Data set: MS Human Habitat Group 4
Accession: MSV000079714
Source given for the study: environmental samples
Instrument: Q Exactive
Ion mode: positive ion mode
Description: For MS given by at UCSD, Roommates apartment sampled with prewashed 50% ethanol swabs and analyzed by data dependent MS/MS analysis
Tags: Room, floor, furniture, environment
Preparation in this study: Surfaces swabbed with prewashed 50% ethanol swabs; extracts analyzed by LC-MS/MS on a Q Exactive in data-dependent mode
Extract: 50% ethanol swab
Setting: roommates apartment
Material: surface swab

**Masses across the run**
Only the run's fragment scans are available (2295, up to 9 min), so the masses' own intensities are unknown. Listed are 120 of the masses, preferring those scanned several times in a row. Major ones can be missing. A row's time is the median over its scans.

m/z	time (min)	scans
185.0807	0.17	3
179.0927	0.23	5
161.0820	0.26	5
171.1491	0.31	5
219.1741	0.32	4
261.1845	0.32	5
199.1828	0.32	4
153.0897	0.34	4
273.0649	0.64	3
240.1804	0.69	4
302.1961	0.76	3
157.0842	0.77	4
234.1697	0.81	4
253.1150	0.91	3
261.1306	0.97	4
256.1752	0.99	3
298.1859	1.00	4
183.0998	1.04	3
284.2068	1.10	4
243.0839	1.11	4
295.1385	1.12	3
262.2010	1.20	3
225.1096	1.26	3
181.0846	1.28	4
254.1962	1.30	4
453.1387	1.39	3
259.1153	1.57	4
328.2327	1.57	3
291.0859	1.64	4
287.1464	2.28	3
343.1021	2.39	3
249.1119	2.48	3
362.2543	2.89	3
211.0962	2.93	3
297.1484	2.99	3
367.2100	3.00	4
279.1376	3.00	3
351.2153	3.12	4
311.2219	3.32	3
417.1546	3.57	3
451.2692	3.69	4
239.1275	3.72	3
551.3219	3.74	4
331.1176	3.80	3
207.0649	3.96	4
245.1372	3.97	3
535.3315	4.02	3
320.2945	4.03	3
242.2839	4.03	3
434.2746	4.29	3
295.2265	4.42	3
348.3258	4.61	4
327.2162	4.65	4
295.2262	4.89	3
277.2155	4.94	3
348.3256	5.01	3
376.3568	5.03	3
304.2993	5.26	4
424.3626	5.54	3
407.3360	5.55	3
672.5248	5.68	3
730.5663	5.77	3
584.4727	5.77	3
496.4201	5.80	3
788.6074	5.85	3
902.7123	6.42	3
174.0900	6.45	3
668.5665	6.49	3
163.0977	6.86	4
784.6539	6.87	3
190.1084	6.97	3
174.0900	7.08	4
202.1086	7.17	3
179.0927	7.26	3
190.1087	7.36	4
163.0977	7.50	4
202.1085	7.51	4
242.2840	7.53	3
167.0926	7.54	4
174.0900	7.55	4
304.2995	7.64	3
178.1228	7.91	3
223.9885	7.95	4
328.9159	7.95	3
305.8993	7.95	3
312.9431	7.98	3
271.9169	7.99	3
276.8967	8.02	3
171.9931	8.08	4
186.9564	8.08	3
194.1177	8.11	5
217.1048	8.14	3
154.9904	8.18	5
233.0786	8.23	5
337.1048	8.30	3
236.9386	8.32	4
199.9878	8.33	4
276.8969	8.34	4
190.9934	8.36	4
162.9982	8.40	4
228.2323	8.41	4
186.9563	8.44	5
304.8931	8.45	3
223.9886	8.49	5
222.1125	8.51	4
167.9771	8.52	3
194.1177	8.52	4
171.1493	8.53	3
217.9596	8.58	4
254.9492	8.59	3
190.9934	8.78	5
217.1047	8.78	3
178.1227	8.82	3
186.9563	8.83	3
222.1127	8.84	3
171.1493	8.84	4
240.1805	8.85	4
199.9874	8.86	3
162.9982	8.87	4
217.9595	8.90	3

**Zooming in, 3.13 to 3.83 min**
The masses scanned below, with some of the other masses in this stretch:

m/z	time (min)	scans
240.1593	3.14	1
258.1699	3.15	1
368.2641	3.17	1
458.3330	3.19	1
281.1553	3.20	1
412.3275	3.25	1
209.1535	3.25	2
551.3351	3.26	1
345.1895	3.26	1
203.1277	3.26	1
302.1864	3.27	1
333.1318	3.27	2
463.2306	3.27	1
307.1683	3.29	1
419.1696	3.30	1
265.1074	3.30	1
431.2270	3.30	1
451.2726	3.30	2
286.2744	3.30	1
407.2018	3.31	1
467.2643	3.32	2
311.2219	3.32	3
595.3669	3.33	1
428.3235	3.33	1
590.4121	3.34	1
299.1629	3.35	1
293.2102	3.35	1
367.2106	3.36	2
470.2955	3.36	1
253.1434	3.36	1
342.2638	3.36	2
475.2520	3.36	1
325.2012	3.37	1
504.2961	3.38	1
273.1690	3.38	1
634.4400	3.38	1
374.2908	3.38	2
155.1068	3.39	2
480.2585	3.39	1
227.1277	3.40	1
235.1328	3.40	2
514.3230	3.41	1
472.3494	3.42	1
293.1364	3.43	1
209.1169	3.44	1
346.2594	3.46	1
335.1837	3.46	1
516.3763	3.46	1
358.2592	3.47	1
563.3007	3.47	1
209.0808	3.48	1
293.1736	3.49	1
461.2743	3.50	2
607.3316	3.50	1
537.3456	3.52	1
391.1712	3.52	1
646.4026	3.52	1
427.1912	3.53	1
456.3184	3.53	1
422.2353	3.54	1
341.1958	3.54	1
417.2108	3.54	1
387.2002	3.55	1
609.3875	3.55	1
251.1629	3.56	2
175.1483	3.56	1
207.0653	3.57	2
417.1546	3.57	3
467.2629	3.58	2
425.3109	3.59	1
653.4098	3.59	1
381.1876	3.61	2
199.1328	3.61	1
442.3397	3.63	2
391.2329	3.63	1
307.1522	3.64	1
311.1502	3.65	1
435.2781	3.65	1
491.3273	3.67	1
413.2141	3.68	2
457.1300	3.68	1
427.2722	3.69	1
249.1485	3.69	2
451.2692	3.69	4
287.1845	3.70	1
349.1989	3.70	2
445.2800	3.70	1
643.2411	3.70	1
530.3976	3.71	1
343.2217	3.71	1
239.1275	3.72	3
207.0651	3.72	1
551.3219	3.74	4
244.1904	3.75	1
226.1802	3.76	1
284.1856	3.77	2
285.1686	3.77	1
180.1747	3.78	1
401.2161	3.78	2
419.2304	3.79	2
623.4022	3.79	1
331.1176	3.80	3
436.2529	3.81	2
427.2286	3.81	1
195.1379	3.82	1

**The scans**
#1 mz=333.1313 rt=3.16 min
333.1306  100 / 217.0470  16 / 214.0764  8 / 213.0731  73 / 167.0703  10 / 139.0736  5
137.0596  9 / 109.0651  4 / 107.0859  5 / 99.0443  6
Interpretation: Best ion formula, uncertain: C16H22NaO6+.

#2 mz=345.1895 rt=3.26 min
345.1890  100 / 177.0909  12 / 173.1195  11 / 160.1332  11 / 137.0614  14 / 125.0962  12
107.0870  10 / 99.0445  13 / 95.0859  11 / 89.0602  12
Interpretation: Best ion formula, uncertain: C17H29O7+. This ion alone may not settle the call.

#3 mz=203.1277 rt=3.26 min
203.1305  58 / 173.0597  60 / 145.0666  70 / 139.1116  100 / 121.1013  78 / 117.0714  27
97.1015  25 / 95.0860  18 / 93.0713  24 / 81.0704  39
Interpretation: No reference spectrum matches. Formula: undetermined. Precursor loses CH2O2 + H2O to 139.1116. By mass alone: 97.1015 C7H13+, 95.0860 C7H11+, 81.0704 C6H9+.

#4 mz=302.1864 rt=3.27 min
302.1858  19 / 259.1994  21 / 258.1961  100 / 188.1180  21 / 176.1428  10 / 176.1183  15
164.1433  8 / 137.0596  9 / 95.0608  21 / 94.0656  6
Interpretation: Ion C17H24N3O2+; neutral C17H23N3O2, RDBE 8; structure open.

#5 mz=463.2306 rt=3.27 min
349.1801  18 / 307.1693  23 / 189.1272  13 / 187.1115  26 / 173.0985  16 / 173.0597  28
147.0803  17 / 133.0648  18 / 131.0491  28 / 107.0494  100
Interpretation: C25H34O8, [M+H]+: 2-[1,7-bis(4-hydroxyphenyl)heptan-3-yloxy]-6-(hydroxymethyl)oxane-3,4,5-triol or an isomer (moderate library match). OCC1OC(OC(CCCCc2ccc(O)cc2)CCc2ccc(O)cc2)C(O)C(O)C1O. (Diarylheptanoids)

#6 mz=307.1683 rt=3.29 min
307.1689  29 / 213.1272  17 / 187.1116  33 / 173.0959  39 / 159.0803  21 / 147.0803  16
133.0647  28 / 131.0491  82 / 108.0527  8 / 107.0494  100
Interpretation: The ion is C21H23O2+.

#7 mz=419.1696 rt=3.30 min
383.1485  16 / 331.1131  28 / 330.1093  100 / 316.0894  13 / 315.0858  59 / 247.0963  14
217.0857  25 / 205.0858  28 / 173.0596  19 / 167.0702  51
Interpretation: Likely syringaresinol, COc1cc(C2OCC3C(c4cc(OC)c(O)c(OC)c4)OCC23)cc(OC)c1O or a close isomer (C22H26O8, [M+H]+).
Possible structures for C22H26O8 [M+H]+ (probability): syringaresinol, COc1cc(C2OCC3C(c4cc(OC)c(O)c(OC)c4)OCC23)cc(OC)c1O, p=33%; other, p=67%

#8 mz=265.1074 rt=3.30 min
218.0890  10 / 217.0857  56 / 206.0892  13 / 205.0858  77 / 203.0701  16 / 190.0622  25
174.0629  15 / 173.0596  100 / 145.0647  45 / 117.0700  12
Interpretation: The ion is C14H17O5+.

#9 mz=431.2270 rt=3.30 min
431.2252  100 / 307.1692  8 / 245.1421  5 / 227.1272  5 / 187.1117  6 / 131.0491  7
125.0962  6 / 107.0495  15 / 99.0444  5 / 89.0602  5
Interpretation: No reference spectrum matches. Formula: undetermined. By mass alone: 107.0495 C7H7O+, 99.0444 C5H7O2+, 89.0602 C4H9O2+. Possible markers: 89.0602 (polyethylene glycol unit).

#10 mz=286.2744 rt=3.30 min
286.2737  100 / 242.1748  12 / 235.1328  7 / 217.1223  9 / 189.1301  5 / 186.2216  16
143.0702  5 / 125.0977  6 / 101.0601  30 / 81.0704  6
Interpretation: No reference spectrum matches. Formula: undetermined. By mass alone: 101.0601 C5H9O2+, 81.0704 C6H9+.

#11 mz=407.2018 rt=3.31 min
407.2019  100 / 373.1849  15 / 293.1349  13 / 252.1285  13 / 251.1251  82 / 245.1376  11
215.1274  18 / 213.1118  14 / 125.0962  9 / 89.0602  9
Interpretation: Likely formula C20H32O7 ([M+Na]+, ion C20H32NaO7+).

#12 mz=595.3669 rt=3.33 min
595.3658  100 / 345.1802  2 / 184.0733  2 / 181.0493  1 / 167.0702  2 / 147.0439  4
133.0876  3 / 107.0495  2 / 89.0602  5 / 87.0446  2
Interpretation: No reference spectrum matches. Formula: undetermined. By mass alone: 107.0495 C7H7O+, 89.0602 C4H9O2+, 87.0446 C4H7O2+. Possible markers: 89.0602 (polyethylene glycol unit).

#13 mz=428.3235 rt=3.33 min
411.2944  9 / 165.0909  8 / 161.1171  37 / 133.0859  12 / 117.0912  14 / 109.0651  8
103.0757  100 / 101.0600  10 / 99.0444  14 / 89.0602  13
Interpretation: Best ion formula, uncertain: C20H46NO8+.

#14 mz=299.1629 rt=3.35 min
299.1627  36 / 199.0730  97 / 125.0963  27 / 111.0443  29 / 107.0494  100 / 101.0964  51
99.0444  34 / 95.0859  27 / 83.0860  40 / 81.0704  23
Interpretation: [M+H]+ of C12H27O6P; best candidate, uncertain: Bis(2-butoxyethyl) hydrogen phosphate, CCCCOCCOP(=O)(O)OCCOCCCC.
Possible structures for C12H27O6P [M+H]+ (probability): Bis(2-butoxyethyl) hydrogen phosphate, CCCCOCCOP(=O)(O)OCCOCCCC, p=57%; other, p=43%

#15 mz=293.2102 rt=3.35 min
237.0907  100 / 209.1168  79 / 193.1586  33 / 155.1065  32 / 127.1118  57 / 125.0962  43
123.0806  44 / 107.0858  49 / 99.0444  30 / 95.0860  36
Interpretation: The ion is C18H29O3+.

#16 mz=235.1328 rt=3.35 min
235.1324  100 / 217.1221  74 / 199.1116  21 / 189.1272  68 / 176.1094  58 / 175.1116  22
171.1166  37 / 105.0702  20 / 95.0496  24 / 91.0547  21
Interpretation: The ion is C14H19O3+. Possibly formed in the source.

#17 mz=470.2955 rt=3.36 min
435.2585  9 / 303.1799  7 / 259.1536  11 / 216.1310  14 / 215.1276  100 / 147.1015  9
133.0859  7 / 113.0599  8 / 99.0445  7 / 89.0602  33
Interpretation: Likely formula C21H40O10 ([M+NH4]+, ion C21H44NO10+).
Possible structures for C21H40O10 [M+NH4]+ (probability): O=C(O)CCCCCCCC(=O)OCCOCCOCCOCCOCCOCCO (in silico), p=19%; other, p=81%

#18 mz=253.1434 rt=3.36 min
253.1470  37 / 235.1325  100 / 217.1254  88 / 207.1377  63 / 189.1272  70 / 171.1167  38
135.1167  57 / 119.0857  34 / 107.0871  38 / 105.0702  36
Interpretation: Likely formula C14H20O4 ([M+H]+, ion C14H21O4+).

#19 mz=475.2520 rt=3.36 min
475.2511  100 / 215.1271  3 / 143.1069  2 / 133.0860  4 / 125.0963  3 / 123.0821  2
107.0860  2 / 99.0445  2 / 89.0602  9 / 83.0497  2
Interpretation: Comes out with scan 17, and the two masses fit one molecule, C21H40O10, as [M+NH4]+ there and [M+Na]+ here. From this scan alone: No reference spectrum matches. Formula: undetermined. By mass alone: 143.1069 C8H15O2+, 107.0860 C8H11+, 99.0445 C5H7O2+, 89.0602 C4H9O2+, 83.0497 C5H7O+. Possible markers: 89.0602 (polyethylene glycol unit).

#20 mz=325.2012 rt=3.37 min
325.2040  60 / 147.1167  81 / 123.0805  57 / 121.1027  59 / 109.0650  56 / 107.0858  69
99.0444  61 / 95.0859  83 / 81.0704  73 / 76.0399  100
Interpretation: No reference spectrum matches. Formula: undetermined. By mass alone: 147.1167 C11H15+, 107.0858 C8H11+, 95.0859 C7H11+, 81.0704 C6H9+, 76.0399 C2H6NO2+.

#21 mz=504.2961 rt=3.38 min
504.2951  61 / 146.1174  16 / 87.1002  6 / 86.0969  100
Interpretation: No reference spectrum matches. Formula candidates: C28H42NO7+, score 0.67. By mass alone: 86.0969 C5H12N+. Possible markers: 86.0969 (leucine or isoleucine immonium).

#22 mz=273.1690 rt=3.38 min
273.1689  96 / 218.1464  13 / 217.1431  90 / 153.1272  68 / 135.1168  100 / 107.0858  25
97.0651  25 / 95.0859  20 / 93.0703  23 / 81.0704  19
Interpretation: Likely formula C14H24O5 ([M+H]+, ion C14H25O5+). A better scan would help confirm this.

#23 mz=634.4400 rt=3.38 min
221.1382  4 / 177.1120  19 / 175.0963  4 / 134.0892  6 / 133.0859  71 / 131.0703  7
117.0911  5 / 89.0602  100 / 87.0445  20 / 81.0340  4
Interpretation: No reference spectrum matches. Formula candidates: C33H65NO8P+, score 0.19. By mass alone: 89.0602 C4H9O2+, 87.0445 C4H7O2+. Possible markers: 89.0602 (polyethylene glycol unit).

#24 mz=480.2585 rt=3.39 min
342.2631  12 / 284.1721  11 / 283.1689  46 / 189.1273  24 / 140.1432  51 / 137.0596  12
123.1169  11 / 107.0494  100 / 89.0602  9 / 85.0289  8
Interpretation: The ion is C25H38NO8+. Class: Diarylheptanoids.

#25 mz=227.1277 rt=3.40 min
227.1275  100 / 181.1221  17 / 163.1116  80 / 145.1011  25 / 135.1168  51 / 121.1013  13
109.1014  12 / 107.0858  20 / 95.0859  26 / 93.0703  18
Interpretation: The ion is C12H19O4+.

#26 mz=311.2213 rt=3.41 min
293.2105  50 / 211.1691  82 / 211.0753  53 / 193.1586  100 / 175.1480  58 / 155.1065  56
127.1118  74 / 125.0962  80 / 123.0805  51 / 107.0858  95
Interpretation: The ion is C18H31O4+.

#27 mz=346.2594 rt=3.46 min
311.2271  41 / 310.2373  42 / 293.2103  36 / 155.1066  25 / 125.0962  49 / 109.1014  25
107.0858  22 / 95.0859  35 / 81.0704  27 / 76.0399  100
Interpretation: Likely formula C18H35NO5 ([M+H]+, ion C18H36NO5+).

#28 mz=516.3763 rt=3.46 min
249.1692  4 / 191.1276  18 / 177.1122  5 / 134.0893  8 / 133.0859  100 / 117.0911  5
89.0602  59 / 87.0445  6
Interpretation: Best ion formula, uncertain: C24H54NO10+. Class: Organooxygen compounds.
Possible structures for C24H50O10 [M+NH4]+ (probability): CC(CO)OCC(C)OCC(C)OCC(C)OCC(C)OCC(C)OCCOCCOCCO (in silico), p=15%; other, p=85%

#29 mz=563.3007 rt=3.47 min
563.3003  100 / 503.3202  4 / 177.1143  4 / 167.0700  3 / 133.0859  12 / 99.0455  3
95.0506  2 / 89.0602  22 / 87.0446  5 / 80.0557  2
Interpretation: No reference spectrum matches. Formula: undetermined. By mass alone: 89.0602 C4H9O2+, 87.0446 C4H7O2+. Possible markers: 89.0602 (polyethylene glycol unit).

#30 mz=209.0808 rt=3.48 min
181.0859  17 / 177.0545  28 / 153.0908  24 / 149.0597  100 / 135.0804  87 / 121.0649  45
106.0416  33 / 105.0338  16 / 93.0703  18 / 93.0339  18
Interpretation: The ion is C11H13O4+.

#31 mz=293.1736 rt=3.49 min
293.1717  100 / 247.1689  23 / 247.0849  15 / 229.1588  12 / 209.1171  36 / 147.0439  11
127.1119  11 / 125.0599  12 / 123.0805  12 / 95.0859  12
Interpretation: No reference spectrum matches. Formula: undetermined. Precursor loses CH2O2 to 247.1689, CH2O2 + H2O to 229.1588. By mass alone: 95.0859 C7H11+.

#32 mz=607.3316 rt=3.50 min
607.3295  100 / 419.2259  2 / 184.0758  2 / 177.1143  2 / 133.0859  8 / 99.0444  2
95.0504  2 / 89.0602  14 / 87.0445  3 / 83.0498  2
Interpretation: Likely formula C27H52O13 ([M+Na]+, ion C27H52NaO13+). This ion alone may not settle the call.

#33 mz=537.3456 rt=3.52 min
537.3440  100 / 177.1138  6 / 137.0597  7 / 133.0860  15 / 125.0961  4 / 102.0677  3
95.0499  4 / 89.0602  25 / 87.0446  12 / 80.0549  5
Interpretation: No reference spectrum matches. Formula: undetermined. By mass alone: 95.0499 C6H7O+, 89.0602 C4H9O2+, 87.0446 C4H7O2+. Possible markers: 89.0602 (polyethylene glycol unit).

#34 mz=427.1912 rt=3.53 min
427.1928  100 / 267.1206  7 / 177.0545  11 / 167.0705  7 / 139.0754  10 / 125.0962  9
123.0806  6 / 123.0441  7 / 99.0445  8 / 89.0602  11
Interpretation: Best ion formula, uncertain: C19H32NaO9+. This ion alone may not settle the call.

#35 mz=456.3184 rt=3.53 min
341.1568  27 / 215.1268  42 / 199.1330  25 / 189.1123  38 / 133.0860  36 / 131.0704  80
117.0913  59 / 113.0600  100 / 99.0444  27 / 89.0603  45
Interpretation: Likely formula C21H42O9 ([M+NH4]+, ion C21H46NO9+). A better scan would help confirm this.

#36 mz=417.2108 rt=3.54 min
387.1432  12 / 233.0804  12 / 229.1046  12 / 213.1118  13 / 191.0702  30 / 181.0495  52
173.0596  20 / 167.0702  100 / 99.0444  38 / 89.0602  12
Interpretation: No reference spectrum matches. Formula: undetermined. By mass alone: 99.0444 C5H7O2+, 89.0602 C4H9O2+.

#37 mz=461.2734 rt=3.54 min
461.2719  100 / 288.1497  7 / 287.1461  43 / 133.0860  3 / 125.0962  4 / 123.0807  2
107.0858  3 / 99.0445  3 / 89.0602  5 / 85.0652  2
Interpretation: Comes out with scan 35, and together they fit one molecule, C21H42O9, as [M+NH4]+ there and [M+Na]+ here. That would make the ion C21H42NaO9+.

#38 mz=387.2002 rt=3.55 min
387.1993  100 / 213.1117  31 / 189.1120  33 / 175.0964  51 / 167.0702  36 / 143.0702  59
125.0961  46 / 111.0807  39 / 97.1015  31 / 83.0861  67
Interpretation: Best ion formula, uncertain: C19H31O8+. A better scan would help confirm this.

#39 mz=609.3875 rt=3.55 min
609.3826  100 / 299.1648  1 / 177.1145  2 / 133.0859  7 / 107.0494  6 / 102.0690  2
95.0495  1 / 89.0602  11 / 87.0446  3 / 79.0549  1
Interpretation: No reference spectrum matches. Formula: undetermined. By mass alone: 107.0494 C7H7O+, 95.0495 C6H7O+, 89.0602 C4H9O2+, 87.0446 C4H7O2+, 79.0549 C6H7+. Possible markers: 89.0602 (polyethylene glycol unit).

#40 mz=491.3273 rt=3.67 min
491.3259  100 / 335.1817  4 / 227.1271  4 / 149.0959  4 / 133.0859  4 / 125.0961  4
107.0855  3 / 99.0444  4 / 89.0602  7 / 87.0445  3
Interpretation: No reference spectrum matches. Formula: undetermined. By mass alone: 107.0855 C8H11+, 99.0444 C5H7O2+, 89.0602 C4H9O2+, 87.0445 C4H7O2+. Possible markers: 89.0602 (polyethylene glycol unit).

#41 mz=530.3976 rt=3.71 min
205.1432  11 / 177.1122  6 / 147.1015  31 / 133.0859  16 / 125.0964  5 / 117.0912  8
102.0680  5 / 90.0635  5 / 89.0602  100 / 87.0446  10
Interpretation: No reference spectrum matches. Formula: undetermined. By mass alone: 89.0602 C4H9O2+, 87.0446 C4H7O2+. Possible markers: 89.0602 (polyethylene glycol unit).

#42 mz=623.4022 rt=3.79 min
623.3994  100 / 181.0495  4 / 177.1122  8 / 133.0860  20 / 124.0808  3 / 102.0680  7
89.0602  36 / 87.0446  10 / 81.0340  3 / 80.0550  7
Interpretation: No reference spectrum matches. Formula candidates: C31H59O12+, score 0.16. By mass alone: 89.0602 C4H9O2+, 87.0446 C4H7O2+, 81.0340 C5H5O+. Possible markers: 89.0602 (polyethylene glycol unit).

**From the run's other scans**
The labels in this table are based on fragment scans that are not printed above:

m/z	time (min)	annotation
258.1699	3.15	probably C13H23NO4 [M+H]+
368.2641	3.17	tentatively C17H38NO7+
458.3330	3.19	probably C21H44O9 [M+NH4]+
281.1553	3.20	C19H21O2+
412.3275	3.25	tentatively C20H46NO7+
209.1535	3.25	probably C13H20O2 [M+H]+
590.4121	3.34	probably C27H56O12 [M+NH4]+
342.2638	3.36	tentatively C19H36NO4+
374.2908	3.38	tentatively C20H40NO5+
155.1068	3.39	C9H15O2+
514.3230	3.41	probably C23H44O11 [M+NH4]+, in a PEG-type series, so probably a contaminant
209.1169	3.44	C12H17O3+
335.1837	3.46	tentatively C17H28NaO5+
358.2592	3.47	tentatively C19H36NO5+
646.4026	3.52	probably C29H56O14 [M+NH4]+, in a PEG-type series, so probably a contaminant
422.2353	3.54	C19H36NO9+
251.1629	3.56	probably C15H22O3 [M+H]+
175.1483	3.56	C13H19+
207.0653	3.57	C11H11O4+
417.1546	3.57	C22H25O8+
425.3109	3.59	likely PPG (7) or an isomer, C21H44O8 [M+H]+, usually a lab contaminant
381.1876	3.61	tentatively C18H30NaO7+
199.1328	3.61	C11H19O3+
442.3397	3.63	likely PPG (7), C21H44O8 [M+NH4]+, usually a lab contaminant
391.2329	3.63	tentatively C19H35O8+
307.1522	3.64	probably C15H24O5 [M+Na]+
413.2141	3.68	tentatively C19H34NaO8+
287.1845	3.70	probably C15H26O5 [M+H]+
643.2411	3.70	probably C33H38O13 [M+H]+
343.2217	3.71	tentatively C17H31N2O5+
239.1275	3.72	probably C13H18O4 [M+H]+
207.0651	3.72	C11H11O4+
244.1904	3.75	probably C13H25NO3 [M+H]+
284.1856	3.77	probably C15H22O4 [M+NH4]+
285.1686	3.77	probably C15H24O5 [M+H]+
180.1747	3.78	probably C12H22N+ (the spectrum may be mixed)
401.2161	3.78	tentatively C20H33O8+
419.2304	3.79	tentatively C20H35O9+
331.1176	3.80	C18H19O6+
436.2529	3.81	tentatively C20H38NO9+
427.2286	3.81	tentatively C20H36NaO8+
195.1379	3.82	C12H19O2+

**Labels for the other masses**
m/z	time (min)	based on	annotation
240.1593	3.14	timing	probably [M+H-H2O]+ of the molecule that gives 258.1699 (C13H23NO4)
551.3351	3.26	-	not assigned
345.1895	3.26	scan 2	tentatively C17H29O7+
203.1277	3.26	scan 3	not assigned
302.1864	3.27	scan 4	C17H24N3O2+
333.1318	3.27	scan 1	tentatively C16H22NaO6+
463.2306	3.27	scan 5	tentatively 2-[1,7-bis(4-hydroxyphenyl)heptan-3-yloxy]-6-(hydroxymethyl)oxane-3,4,5-triol or an isomer, C25H34O8 [M+H]+
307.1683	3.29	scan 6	C21H23O2+
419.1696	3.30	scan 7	likely syringaresinol or an isomer, C22H26O8 [M+H]+
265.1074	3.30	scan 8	C14H17O5+
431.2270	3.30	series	likely an ethoxylated polymer, in a series 44.026 Da apart in neutral mass
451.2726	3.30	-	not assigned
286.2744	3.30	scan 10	not assigned
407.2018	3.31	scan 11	probably C20H32O7 [M+Na]+
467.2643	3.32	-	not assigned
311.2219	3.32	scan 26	C18H31O4+
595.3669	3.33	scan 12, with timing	probably [M+Na]+ of the molecule that gives 590.4121 (C27H56O12)
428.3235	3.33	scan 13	tentatively C20H46NO8+
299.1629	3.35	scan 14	tentatively Bis(2-butoxyethyl) hydrogen phosphate, C12H27O6P [M+H]+, usually a lab contaminant
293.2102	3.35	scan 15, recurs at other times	C18H29O3+ (perhaps background, or a peak's tail)
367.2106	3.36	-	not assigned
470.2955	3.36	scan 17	probably C21H40O10 [M+NH4]+, in a PEG-type series, so probably a contaminant
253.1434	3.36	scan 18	probably C14H20O4 [M+H]+
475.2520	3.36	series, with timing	probably [M+Na]+ of the molecule that gives 470.2955 (C21H40O10), in a PEG-type series, so probably a contaminant
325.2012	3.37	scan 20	not assigned
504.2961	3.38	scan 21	not assigned
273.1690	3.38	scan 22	probably C14H24O5 [M+H]+
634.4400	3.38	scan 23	not assigned
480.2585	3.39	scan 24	C25H38NO8+
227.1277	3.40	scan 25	C12H19O4+
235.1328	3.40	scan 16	C14H19O3+
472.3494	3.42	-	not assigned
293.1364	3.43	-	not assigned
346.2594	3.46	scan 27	probably C18H35NO5 [M+H]+
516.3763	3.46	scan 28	tentatively C24H54NO10+
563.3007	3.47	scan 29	not assigned
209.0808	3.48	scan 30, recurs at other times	C11H13O4+ (perhaps background, or a peak's tail)
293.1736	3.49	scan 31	not assigned
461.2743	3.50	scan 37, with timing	probably [M+Na]+ of the molecule that gives 456.3184 (C21H42O9)
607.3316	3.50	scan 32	probably C27H52O13 [M+Na]+
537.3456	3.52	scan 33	not assigned
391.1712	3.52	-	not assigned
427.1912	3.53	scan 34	tentatively C19H32NaO9+
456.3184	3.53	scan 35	probably C21H42O9 [M+NH4]+
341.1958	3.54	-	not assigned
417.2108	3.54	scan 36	not assigned
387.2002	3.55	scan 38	tentatively C19H31O8+, in a PEG-type series, so probably a contaminant
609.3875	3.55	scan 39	not assigned
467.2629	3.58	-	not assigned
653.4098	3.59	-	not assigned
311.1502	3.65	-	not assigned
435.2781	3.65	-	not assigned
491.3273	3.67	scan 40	not assigned
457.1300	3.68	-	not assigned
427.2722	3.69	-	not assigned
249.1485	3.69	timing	probably [M+H-H2O]+ of the molecule that gives 284.1856 (C15H22O4)
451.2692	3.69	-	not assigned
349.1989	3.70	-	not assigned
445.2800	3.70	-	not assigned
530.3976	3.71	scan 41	not assigned
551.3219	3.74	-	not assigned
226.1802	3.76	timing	probably [M+H-H2O]+ of the molecule that gives 244.1904 (C13H25NO3)
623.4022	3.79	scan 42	not assigned

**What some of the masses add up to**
- At 3.15 min, 2 masses probably come from one molecule, C13H23NO4: 258.1699 [M+H]+ and 240.1593 [M+H-H2O]+.
- At 3.34 min, 2 masses probably come from one molecule, C27H56O12: 590.4121 [M+NH4]+ and 595.3669 [M+Na]+.
- At 3.36 min, 2 masses probably come from one molecule, C21H40O10, in a PEG-type series, so probably a contaminant: 470.2955 [M+NH4]+ and 475.2520 [M+Na]+.
- At 3.53 min, 2 masses probably come from one molecule, C21H42O9: 456.3184 [M+NH4]+ and 461.2743 [M+Na]+.
- At 3.75 min, 2 masses probably come from one molecule, C13H25NO3: 244.1904 [M+H]+ and 226.1802 [M+H-H2O]+.
- At 3.77 min, 2 masses probably come from one molecule, C15H22O4: 284.1856 [M+NH4]+ and 249.1485 [M+H-H2O]+.